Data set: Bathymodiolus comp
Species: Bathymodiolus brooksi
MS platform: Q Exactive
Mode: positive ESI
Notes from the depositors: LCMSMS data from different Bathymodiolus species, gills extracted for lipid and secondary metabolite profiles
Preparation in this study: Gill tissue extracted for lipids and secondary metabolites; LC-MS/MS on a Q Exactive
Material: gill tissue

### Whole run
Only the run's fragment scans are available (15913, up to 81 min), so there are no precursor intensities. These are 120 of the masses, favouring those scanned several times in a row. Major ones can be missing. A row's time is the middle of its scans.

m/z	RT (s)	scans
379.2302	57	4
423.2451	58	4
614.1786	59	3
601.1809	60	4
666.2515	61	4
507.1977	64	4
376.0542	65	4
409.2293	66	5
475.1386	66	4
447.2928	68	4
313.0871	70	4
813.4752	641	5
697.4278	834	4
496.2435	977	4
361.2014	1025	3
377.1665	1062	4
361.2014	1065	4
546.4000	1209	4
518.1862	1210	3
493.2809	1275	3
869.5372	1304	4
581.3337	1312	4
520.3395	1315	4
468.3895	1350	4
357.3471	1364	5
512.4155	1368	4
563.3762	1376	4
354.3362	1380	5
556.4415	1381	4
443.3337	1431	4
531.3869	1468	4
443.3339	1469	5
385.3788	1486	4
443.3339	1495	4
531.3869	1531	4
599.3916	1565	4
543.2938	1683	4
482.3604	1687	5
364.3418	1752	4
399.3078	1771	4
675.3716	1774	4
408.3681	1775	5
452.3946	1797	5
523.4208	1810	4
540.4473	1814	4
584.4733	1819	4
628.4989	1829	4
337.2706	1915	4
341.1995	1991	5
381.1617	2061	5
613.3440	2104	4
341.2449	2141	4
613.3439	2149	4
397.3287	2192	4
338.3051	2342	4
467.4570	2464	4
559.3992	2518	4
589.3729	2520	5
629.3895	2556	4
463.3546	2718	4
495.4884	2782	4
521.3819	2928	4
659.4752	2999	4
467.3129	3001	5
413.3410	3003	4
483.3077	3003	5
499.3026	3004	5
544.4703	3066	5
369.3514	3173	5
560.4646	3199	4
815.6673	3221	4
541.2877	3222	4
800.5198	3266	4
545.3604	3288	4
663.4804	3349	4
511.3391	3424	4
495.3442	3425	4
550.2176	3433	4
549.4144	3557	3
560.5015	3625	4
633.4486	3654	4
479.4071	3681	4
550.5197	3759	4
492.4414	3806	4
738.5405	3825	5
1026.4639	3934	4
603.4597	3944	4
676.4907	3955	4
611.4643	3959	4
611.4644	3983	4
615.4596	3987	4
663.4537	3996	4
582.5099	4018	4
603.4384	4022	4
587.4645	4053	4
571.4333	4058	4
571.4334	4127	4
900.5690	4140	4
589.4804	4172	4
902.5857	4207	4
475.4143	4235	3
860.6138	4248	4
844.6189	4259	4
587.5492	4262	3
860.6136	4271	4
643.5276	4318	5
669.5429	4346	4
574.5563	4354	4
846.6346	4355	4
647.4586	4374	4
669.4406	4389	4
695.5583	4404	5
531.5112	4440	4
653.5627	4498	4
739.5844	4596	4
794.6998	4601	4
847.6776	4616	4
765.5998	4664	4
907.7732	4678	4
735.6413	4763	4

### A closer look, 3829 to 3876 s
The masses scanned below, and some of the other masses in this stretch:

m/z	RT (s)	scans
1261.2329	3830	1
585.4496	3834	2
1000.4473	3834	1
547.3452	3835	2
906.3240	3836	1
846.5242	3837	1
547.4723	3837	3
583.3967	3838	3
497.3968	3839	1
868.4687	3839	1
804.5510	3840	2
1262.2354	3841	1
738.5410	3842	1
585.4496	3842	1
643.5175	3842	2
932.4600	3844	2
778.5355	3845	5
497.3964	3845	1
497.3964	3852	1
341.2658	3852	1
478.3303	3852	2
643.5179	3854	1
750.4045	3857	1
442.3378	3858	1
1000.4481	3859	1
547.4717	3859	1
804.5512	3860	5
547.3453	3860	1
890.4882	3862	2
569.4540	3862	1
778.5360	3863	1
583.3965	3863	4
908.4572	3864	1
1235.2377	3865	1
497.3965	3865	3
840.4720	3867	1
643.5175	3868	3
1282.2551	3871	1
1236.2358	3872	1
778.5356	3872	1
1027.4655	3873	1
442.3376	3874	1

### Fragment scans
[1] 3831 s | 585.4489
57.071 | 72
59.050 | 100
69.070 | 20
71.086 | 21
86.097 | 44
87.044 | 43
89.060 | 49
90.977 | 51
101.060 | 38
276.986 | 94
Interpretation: By mass alone: 101.060 C5H9O2+, 89.060 C4H9O2+, 87.044 C4H7O2+, 86.097 C5H12N+, 71.086 C5H11+, 69.070 C5H9+. Possible markers: 89.060 (polyethylene glycol unit). No formula scored well. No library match.

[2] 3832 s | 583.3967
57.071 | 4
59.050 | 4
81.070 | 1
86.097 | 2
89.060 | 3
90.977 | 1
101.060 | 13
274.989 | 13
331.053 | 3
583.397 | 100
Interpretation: By mass alone: 101.060 C5H9O2+, 89.060 C4H9O2+, 86.097 C5H12N+, 81.070 C6H9+. Possible markers: 89.060 (polyethylene glycol unit). No formula scored well. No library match.

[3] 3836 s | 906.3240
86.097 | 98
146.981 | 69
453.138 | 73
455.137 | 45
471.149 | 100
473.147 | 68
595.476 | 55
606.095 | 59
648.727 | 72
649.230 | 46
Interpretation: By mass alone: 86.097 C5H12N+. No formula scored well. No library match.

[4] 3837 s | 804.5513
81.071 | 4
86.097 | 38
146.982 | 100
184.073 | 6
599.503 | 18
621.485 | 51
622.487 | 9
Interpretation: A weak lead: PC 36:4, C44H80NO8P, [M+Na]+. (p = 0.59).
Assigned peaks:
- m/z 81.071 C6H9+
- m/z 86.097 C5H12N+
- m/z 146.982 C2H5NaO4P+
- m/z 599.503 C37H68NaO4+

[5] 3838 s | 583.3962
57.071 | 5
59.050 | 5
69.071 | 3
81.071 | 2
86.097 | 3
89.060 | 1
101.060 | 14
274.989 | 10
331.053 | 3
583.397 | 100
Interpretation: By mass alone: 101.060 C5H9O2+, 89.060 C4H9O2+, 86.097 C5H12N+, 81.071 C6H9+, 69.071 C5H9+. No formula scored well. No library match.

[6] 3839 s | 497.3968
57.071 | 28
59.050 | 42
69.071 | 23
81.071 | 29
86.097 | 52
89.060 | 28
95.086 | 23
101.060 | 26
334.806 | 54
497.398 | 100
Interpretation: By mass alone: 101.060 C5H9O2+, 95.086 C7H11+, 89.060 C4H9O2+, 86.097 C5H12N+, 81.071 C6H9+, 69.071 C5H9+. Possible markers: 89.060 (polyethylene glycol unit). No formula scored well. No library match.

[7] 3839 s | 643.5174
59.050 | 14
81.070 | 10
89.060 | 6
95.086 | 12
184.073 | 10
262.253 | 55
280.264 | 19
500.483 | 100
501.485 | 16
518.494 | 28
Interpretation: Tentatively CCCCCCCCCC=CCCC=CC(O)C(COP(=O)(O)CCN)NC(=O)CCCCCCCCCCCCCCC or a related isomer (C36H71N2O5P, [M+H]+). (p = 0.52). Likely class: Sphingolipids.
Structure candidates for C36H71N2O5P [M+H]+, most likely first:
- 28% CCCCCCCCCC=CCCC=CC(O)C(COP(=O)(O)CCN)NC(=O)CCCCCCCCCCCCCCC
- 72% something else
Assigned peaks:
- m/z 59.050 C3H7O+
- m/z 81.070 C6H9+
- m/z 95.086 C7H11+
- m/z 184.073 C5H15NO4P+
- m/z 262.253 C18H32N+
- m/z 280.264 C18H34NO+
- m/z 500.483 C34H62NO+
- m/z 518.494 C34H64NO2+ (C2H8NO3P lost)

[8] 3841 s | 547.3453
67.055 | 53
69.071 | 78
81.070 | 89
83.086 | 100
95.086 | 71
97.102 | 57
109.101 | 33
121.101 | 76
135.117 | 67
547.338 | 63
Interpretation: By mass alone: 135.117 C10H15+, 121.101 C9H13+, 109.101 C8H13+, 97.102 C7H13+, 95.086 C7H11+, 83.086 C6H11+, 81.070 C6H9+. No formula scored well. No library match.

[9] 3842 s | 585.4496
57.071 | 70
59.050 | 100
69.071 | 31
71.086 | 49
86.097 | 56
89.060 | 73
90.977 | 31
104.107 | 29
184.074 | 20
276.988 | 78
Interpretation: By mass alone: 104.107 C5H14NO+, 89.060 C4H9O2+, 86.097 C5H12N+, 71.086 C5H11+, 69.071 C5H9+. Possible markers: 104.107 (choline), 89.060 (polyethylene glycol unit). No formula scored well. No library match.

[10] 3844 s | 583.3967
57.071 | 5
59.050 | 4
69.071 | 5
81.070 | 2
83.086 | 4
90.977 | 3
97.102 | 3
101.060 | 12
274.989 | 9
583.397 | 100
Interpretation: By mass alone: 101.060 C5H9O2+, 97.102 C7H13+, 83.086 C6H11+, 81.070 C6H9+, 69.071 C5H9+. No formula scored well. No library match.

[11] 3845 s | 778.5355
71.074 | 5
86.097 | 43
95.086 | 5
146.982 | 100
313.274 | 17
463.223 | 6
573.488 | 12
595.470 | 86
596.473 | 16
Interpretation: C42H78NNaO8P+; most likely C42H78NO8P as [M+Na]+. No structure assigned. (p = 0.92). Likely class: Glycerophospholipids.
Assigned peaks:
- m/z 86.097 C5H12N+
- m/z 95.086 C7H11+
- m/z 146.982 C2H5NaO4P+
- m/z 463.223 C23H37NaO6P+

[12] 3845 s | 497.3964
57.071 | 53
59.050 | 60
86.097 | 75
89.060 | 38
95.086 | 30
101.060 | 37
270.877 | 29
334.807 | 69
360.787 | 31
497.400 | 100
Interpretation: By mass alone: 101.060 C5H9O2+, 95.086 C7H11+, 89.060 C4H9O2+, 86.097 C5H12N+. Possible markers: 89.060 (polyethylene glycol unit). No formula scored well. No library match.

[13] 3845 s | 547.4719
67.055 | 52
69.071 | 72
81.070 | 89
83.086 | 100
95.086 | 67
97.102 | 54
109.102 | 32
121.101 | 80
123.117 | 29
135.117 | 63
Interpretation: C35H63O4+; most likely C35H64O5 as [M+H-H2O]+. No structure assigned. (p = 0.95). Likely class: Glycerolipids.
Assigned peaks:
- m/z 67.055 C5H7+
- m/z 69.071 C5H9+
- m/z 81.070 C6H9+
- m/z 83.086 C6H11+
- m/z 95.086 C7H11+
- m/z 97.102 C7H13+
- m/z 109.102 C8H13+
- m/z 121.101 C9H13+
- m/z 123.117 C9H15+
- m/z 135.117 C10H15+

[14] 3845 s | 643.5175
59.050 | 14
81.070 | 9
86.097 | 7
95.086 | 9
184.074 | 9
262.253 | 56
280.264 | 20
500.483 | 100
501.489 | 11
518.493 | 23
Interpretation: Tentatively CCCCCCCCCC=CCCC=CC(O)C(COP(=O)(O)CCN)NC(=O)CCCCCCCCCCCCCCC or a related isomer (C36H71N2O5P, [M+H]+). (p = 0.52). Likely class: Sphingolipids.
Structure candidates for C36H71N2O5P [M+H]+, most likely first:
- 28% CCCCCCCCCC=CCCC=CC(O)C(COP(=O)(O)CCN)NC(=O)CCCCCCCCCCCCCCC
- 72% something else
Assigned peaks:
- m/z 59.050 C3H7O+
- m/z 81.070 C6H9+
- m/z 86.097 C5H12N+
- m/z 95.086 C7H11+
- m/z 184.074 C5H15NO4P+
- m/z 262.253 C18H32N+
- m/z 280.264 C18H34NO+
- m/z 500.483 C34H62NO+

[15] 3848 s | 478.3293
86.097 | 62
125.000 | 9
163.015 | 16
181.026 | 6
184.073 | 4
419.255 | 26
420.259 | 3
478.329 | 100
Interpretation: A weak lead: LPC 16:0, C24H50NO7P, [M+H-H2O]+. (p = 0.57).
Assigned peaks:
- m/z 86.097 C5H12N+
- m/z 125.000 C2H6O4P+
- m/z 163.015 C5H8O4P+
- m/z 181.026 C5H10O5P+
- m/z 184.073 C5H15NO4P+
- m/z 478.329 precursor

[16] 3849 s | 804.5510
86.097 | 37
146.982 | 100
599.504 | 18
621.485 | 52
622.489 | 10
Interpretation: C44H80NNaO8P+; most likely C44H80NO8P as [M+Na]+. No structure assigned. (p = 0.93).
Assigned peaks:
- m/z 86.097 C5H12N+
- m/z 146.982 C2H5NaO4P+

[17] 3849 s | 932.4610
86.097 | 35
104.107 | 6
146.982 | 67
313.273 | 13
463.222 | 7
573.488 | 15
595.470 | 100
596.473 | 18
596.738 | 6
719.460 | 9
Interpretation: By mass alone: 104.107 C5H14NO+, 86.097 C5H12N+. No formula scored well. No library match.

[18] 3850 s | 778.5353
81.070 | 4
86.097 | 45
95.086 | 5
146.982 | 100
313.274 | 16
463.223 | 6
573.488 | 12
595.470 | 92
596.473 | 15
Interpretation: C42H78NNaO8P+; most likely C42H78NO8P as [M+Na]+. No structure assigned. (p = 0.92).
Assigned peaks:
- m/z 81.070 C6H9+
- m/z 86.097 C5H12N+
- m/z 95.086 C7H11+
- m/z 146.982 C2H5NaO4P+
- m/z 463.223 C23H37NaO6P+

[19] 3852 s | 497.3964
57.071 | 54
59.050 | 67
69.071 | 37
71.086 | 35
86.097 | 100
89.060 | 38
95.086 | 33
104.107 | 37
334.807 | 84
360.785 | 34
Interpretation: By mass alone: 104.107 C5H14NO+, 95.086 C7H11+, 89.060 C4H9O2+, 86.097 C5H12N+, 71.086 C5H11+, 69.071 C5H9+. Possible markers: 104.107 (choline), 89.060 (polyethylene glycol unit). No formula scored well. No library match.

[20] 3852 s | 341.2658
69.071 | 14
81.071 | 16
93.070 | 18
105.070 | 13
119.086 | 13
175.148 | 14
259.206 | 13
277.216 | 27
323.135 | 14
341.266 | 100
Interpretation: By mass alone: 119.086 C9H11+, 105.070 C8H9+, 93.070 C7H9+, 81.071 C6H9+. No formula scored well. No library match.

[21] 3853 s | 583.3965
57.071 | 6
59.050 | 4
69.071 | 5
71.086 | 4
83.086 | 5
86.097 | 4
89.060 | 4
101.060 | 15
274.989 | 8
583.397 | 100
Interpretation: By mass alone: 101.060 C5H9O2+, 89.060 C4H9O2+, 86.097 C5H12N+, 83.086 C6H11+, 71.086 C5H11+, 69.071 C5H9+. Possible markers: 89.060 (polyethylene glycol unit). No formula scored well. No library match.

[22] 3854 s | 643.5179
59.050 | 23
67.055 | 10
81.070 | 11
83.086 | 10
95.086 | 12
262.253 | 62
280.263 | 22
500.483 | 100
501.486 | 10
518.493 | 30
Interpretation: Tentatively CCCCCCCCCC=CCCC=CC(O)C(COP(=O)(O)CCN)NC(=O)CCCCCCCCCCCCCCC or a related isomer (C36H71N2O5P, [M+H]+). (p = 0.52). Likely class: Sphingolipids.
Structure candidates for C36H71N2O5P [M+H]+, most likely first:
- 28% CCCCCCCCCC=CCCC=CC(O)C(COP(=O)(O)CCN)NC(=O)CCCCCCCCCCCCCCC
- 72% something else
Assigned peaks:
- m/z 59.050 C3H7O+
- m/z 67.055 C5H7+
- m/z 81.070 C6H9+
- m/z 83.086 C6H11+
- m/z 95.086 C7H11+
- m/z 500.483 C34H62NO+

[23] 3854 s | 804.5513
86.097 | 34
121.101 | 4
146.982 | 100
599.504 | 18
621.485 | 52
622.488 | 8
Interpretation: A weak lead: PC 36:4, C44H80NO8P, [M+Na]+. (p = 0.59).
Assigned peaks:
- m/z 86.097 C5H12N+
- m/z 121.101 C9H13+
- m/z 146.982 C2H5NaO4P+

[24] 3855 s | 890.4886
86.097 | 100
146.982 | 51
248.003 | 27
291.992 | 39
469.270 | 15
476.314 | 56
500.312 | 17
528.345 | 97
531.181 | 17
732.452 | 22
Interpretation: By mass alone: 86.097 C5H12N+. No formula scored well. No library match.

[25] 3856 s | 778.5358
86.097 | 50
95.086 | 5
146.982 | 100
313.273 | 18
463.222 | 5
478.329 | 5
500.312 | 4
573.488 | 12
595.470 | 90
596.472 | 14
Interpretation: C42H78NNaO8P+; most likely C42H78NO8P as [M+Na]+. No structure assigned. (p = 0.92). Likely class: Glycerophospholipids.
Assigned peaks:
- m/z 86.097 C5H12N+
- m/z 95.086 C7H11+
- m/z 146.982 C2H5NaO4P+
- m/z 463.222 C23H37NaO6P+
- m/z 478.329 C22H50NNaO6P+
- m/z 500.312 C24H48NNaO6P+
- m/z 573.488 C35H66NaO4+

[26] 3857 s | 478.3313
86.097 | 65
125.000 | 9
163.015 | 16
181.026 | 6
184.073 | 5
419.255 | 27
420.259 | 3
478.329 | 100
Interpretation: A weak lead: LPC 16:0, C24H50NO7P, [M+H-H2O]+. (p = 0.57).
Assigned peaks:
- m/z 86.097 C5H12N+
- m/z 125.000 C2H6O4P+
- m/z 163.015 C5H8O4P+
- m/z 181.026 C5H10O5P+
- m/z 184.073 C5H15NO4P+
- m/z 478.329 precursor

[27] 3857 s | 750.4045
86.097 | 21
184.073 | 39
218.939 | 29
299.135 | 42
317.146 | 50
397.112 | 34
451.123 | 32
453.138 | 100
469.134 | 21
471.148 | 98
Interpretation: By mass alone: 86.097 C5H12N+. No formula scored well. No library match.

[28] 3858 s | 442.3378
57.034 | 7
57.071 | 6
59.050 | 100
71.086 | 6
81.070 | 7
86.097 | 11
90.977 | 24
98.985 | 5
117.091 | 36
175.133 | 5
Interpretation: PPG (7), CC(O)COC(C)COC(C)COC(C)COC(C)COC(C)COC(C)CO or a close isomer (C21H44O8, [M+NH4]+). (p = 0.91).
Structure candidates for C21H44O8 [M+NH4]+, most likely first:
- 33% PPG (7), CC(O)COC(C)COC(C)COC(C)COC(C)COC(C)COC(C)CO
- 6% CC(O)COCC(C)OCC(C)OCC(C)OCC(C)OCC(C)OCC(C)O
- 61% something else
Assigned peaks:
- m/z 57.034 C3H5O+
- m/z 57.071 C4H9+
- m/z 59.050 C3H7O+
- m/z 71.086 C5H11+
- m/z 81.070 C6H9+
- m/z 117.091 C6H13O2+
- m/z 175.133 C9H19O3+

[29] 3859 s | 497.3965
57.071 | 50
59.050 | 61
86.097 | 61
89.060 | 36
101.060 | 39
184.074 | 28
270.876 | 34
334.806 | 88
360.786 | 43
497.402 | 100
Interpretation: By mass alone: 101.060 C5H9O2+, 89.060 C4H9O2+, 86.097 C5H12N+. Possible markers: 89.060 (polyethylene glycol unit). No formula scored well. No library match.

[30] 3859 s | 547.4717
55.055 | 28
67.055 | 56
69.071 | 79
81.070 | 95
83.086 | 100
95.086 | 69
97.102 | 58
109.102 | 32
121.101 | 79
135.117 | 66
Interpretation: C35H63O4+; most likely C35H64O5 as [M+H-H2O]+. No structure assigned. (p = 0.95). Likely class: Glycerolipids.
Assigned peaks:
- m/z 55.055 C4H7+
- m/z 67.055 C5H7+
- m/z 69.071 C5H9+
- m/z 81.070 C6H9+
- m/z 83.086 C6H11+
- m/z 95.086 C7H11+
- m/z 97.102 C7H13+
- m/z 109.102 C8H13+
- m/z 121.101 C9H13+
- m/z 135.117 C10H15+

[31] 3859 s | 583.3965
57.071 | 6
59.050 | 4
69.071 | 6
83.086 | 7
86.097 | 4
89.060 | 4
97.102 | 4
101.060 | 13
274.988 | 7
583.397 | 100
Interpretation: By mass alone: 101.060 C5H9O2+, 97.102 C7H13+, 89.060 C4H9O2+, 86.097 C5H12N+, 83.086 C6H11+. Possible markers: 89.060 (polyethylene glycol unit). No formula scored well. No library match.

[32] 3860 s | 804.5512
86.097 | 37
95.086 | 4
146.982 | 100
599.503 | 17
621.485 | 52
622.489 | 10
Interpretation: A weak lead: PC 36:4, C44H80NO8P, [M+Na]+. (p = 0.59).
Assigned peaks:
- m/z 86.097 C5H12N+
- m/z 95.086 C7H11+
- m/z 146.982 C2H5NaO4P+
- m/z 599.503 C37H68NaO4+

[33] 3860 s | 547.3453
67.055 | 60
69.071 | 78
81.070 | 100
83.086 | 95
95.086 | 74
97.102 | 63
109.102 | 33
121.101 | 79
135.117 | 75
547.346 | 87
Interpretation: By mass alone: 135.117 C10H15+, 121.101 C9H13+, 109.102 C8H13+, 97.102 C7H13+, 95.086 C7H11+, 83.086 C6H11+, 81.070 C6H9+, 69.071 C5H9+, 67.055 C5H7+. Formula candidates: C32H51O5S+ 0.36; C26H52NaO10+ 0.11. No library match.

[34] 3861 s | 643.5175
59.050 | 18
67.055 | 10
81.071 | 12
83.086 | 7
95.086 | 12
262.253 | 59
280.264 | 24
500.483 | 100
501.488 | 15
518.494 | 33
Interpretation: Tentatively CCCCCCCCCC=CCCC=CC(O)C(COP(=O)(O)CCN)NC(=O)CCCCCCCCCCCCCCC or a related isomer (C36H71N2O5P, [M+H]+). (p = 0.52). Likely class: Sphingolipids.
Structure candidates for C36H71N2O5P [M+H]+, most likely first:
- 28% CCCCCCCCCC=CCCC=CC(O)C(COP(=O)(O)CCN)NC(=O)CCCCCCCCCCCCCCC
- 72% something else
Assigned peaks:
- m/z 59.050 C3H7O+
- m/z 67.055 C5H7+
- m/z 81.071 C6H9+
- m/z 83.086 C6H11+
- m/z 95.086 C7H11+
- m/z 262.253 C18H32N+
- m/z 280.264 C18H34NO+
- m/z 500.483 C34H62NO+
- m/z 518.494 C34H64NO2+ (C2H8NO3P lost)

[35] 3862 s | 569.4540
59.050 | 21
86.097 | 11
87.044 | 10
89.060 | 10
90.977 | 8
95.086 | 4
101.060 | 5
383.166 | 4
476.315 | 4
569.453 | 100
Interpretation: By mass alone: 101.060 C5H9O2+, 95.086 C7H11+, 89.060 C4H9O2+, 87.044 C4H7O2+, 86.097 C5H12N+. Possible markers: 89.060 (polyethylene glycol unit). No formula scored well. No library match.

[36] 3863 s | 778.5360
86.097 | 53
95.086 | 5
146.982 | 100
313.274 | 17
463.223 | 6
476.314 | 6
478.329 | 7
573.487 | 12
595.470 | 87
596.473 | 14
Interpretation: C42H78NNaO8P+; most likely C42H78NO8P as [M+Na]+. No structure assigned. (p = 0.91). Likely class: Glycerophospholipids.
Assigned peaks:
- m/z 86.097 C5H12N+
- m/z 95.086 C7H11+
- m/z 146.982 C2H5NaO4P+
- m/z 463.223 C23H37NaO6P+
- m/z 573.487 C35H66NaO4+

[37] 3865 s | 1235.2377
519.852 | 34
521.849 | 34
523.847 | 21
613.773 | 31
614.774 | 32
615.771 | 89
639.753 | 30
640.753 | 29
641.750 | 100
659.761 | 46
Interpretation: No formula scored well. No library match.

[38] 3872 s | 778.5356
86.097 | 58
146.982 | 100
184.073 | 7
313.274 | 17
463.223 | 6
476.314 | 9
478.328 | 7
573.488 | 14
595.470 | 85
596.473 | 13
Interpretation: C42H78NNaO8P+; most likely C42H78NO8P as [M+Na]+. No structure assigned. (p = 0.91). Likely class: Glycerophospholipids.
Assigned peaks:
- m/z 86.097 C5H12N+
- m/z 146.982 C2H5NaO4P+
- m/z 463.223 C23H37NaO6P+
- m/z 478.328 C22H50NNaO6P+
- m/z 573.488 C35H66NaO4+

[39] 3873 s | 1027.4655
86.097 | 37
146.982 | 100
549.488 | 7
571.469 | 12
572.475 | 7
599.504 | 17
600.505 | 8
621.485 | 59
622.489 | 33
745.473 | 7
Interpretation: By mass alone: 86.097 C5H12N+. No formula scored well. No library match.

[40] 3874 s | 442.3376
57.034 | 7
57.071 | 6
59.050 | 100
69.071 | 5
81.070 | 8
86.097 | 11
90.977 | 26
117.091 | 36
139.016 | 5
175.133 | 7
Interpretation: PPG (7), CC(O)COC(C)COC(C)COC(C)COC(C)COC(C)COC(C)CO or a close isomer (C21H44O8, [M+NH4]+). (p = 0.90). Likely class: Organooxygen compounds.
Structure candidates for C21H44O8 [M+NH4]+, most likely first:
- 33% PPG (7), CC(O)COC(C)COC(C)COC(C)COC(C)COC(C)COC(C)CO
- 6% CC(O)COCC(C)OCC(C)OCC(C)OCC(C)OCC(C)OCC(C)O
- 61% something else
Assigned peaks:
- m/z 57.034 C3H5O+
- m/z 57.071 C4H9+
- m/z 59.050 C3H7O+
- m/z 69.071 C5H9+
- m/z 81.070 C6H9+
- m/z 117.091 C6H13O2+
- m/z 175.133 C9H19O3+

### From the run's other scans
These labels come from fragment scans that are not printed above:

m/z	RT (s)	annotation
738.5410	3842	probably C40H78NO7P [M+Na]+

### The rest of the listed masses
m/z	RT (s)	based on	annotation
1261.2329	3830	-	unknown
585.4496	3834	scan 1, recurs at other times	unknown (perhaps background, or a peak's tail)
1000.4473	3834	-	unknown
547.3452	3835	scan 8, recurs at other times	unknown (perhaps background, or a peak's tail)
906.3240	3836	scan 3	unknown
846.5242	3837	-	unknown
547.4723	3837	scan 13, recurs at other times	probably C35H64O5 [M+H-H2O]+ (perhaps background, or a peak's tail)
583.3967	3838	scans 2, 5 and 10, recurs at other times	unknown (perhaps background, or a peak's tail)
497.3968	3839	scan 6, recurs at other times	unknown (perhaps background, or a peak's tail)
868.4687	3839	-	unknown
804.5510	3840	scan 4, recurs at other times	tentatively PC 36:4, C44H80NO8P [M+Na]+ (perhaps background, or a peak's tail)
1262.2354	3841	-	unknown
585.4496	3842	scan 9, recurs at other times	unknown (perhaps background, or a peak's tail)
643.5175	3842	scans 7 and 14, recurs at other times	tentatively CCCCCCCCCC=CCCC=CC(O)C(COP(=O)(O)CCN)NC(=O)CCCCCCCCCCCCCCC or an isomer, C36H71N2O5P [M+H]+ (perhaps background, or a peak's tail)
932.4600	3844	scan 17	unknown
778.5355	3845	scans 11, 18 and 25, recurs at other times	probably C42H78NO8P [M+Na]+ (perhaps background, or a peak's tail)
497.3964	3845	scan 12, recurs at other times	unknown (perhaps background, or a peak's tail)
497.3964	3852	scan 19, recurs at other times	unknown (perhaps background, or a peak's tail)
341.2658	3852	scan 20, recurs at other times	unknown (perhaps background, or a peak's tail)
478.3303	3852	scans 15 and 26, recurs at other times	tentatively LPC 16:0, C24H50NO7P [M+H-H2O]+ (perhaps background, or a peak's tail)
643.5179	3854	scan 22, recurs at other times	tentatively CCCCCCCCCC=CCCC=CC(O)C(COP(=O)(O)CCN)NC(=O)CCCCCCCCCCCCCCC or an isomer, C36H71N2O5P [M+H]+ (perhaps background, or a peak's tail)
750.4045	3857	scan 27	unknown
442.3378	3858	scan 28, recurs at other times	PPG (7) or an isomer, C21H44O8 [M+NH4]+, usually a lab contaminant (perhaps background, or a peak's tail)
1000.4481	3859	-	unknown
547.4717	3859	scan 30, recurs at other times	probably C35H64O5 [M+H-H2O]+ (perhaps background, or a peak's tail)
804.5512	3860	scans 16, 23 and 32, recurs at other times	tentatively PC 36:4, C44H80NO8P [M+Na]+ (perhaps background, or a peak's tail)
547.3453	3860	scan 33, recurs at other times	unknown (perhaps background, or a peak's tail)
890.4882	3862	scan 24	unknown
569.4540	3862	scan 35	unknown
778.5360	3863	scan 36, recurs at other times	probably C42H78NO8P [M+Na]+ (perhaps background, or a peak's tail)
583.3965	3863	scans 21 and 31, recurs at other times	unknown (perhaps background, or a peak's tail)
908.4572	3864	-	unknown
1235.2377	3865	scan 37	unknown
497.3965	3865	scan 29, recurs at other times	unknown (perhaps background, or a peak's tail)
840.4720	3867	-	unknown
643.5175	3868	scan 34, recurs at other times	tentatively CCCCCCCCCC=CCCC=CC(O)C(COP(=O)(O)CCN)NC(=O)CCCCCCCCCCCCCCC or an isomer, C36H71N2O5P [M+H]+ (perhaps background, or a peak's tail)
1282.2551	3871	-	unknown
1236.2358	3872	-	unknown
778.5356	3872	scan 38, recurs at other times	probably C42H78NO8P [M+Na]+ (perhaps background, or a peak's tail)
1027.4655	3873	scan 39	unknown
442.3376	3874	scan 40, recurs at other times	PPG (7) or an isomer, C21H44O8 [M+NH4]+, usually a lab contaminant (perhaps background, or a peak's tail)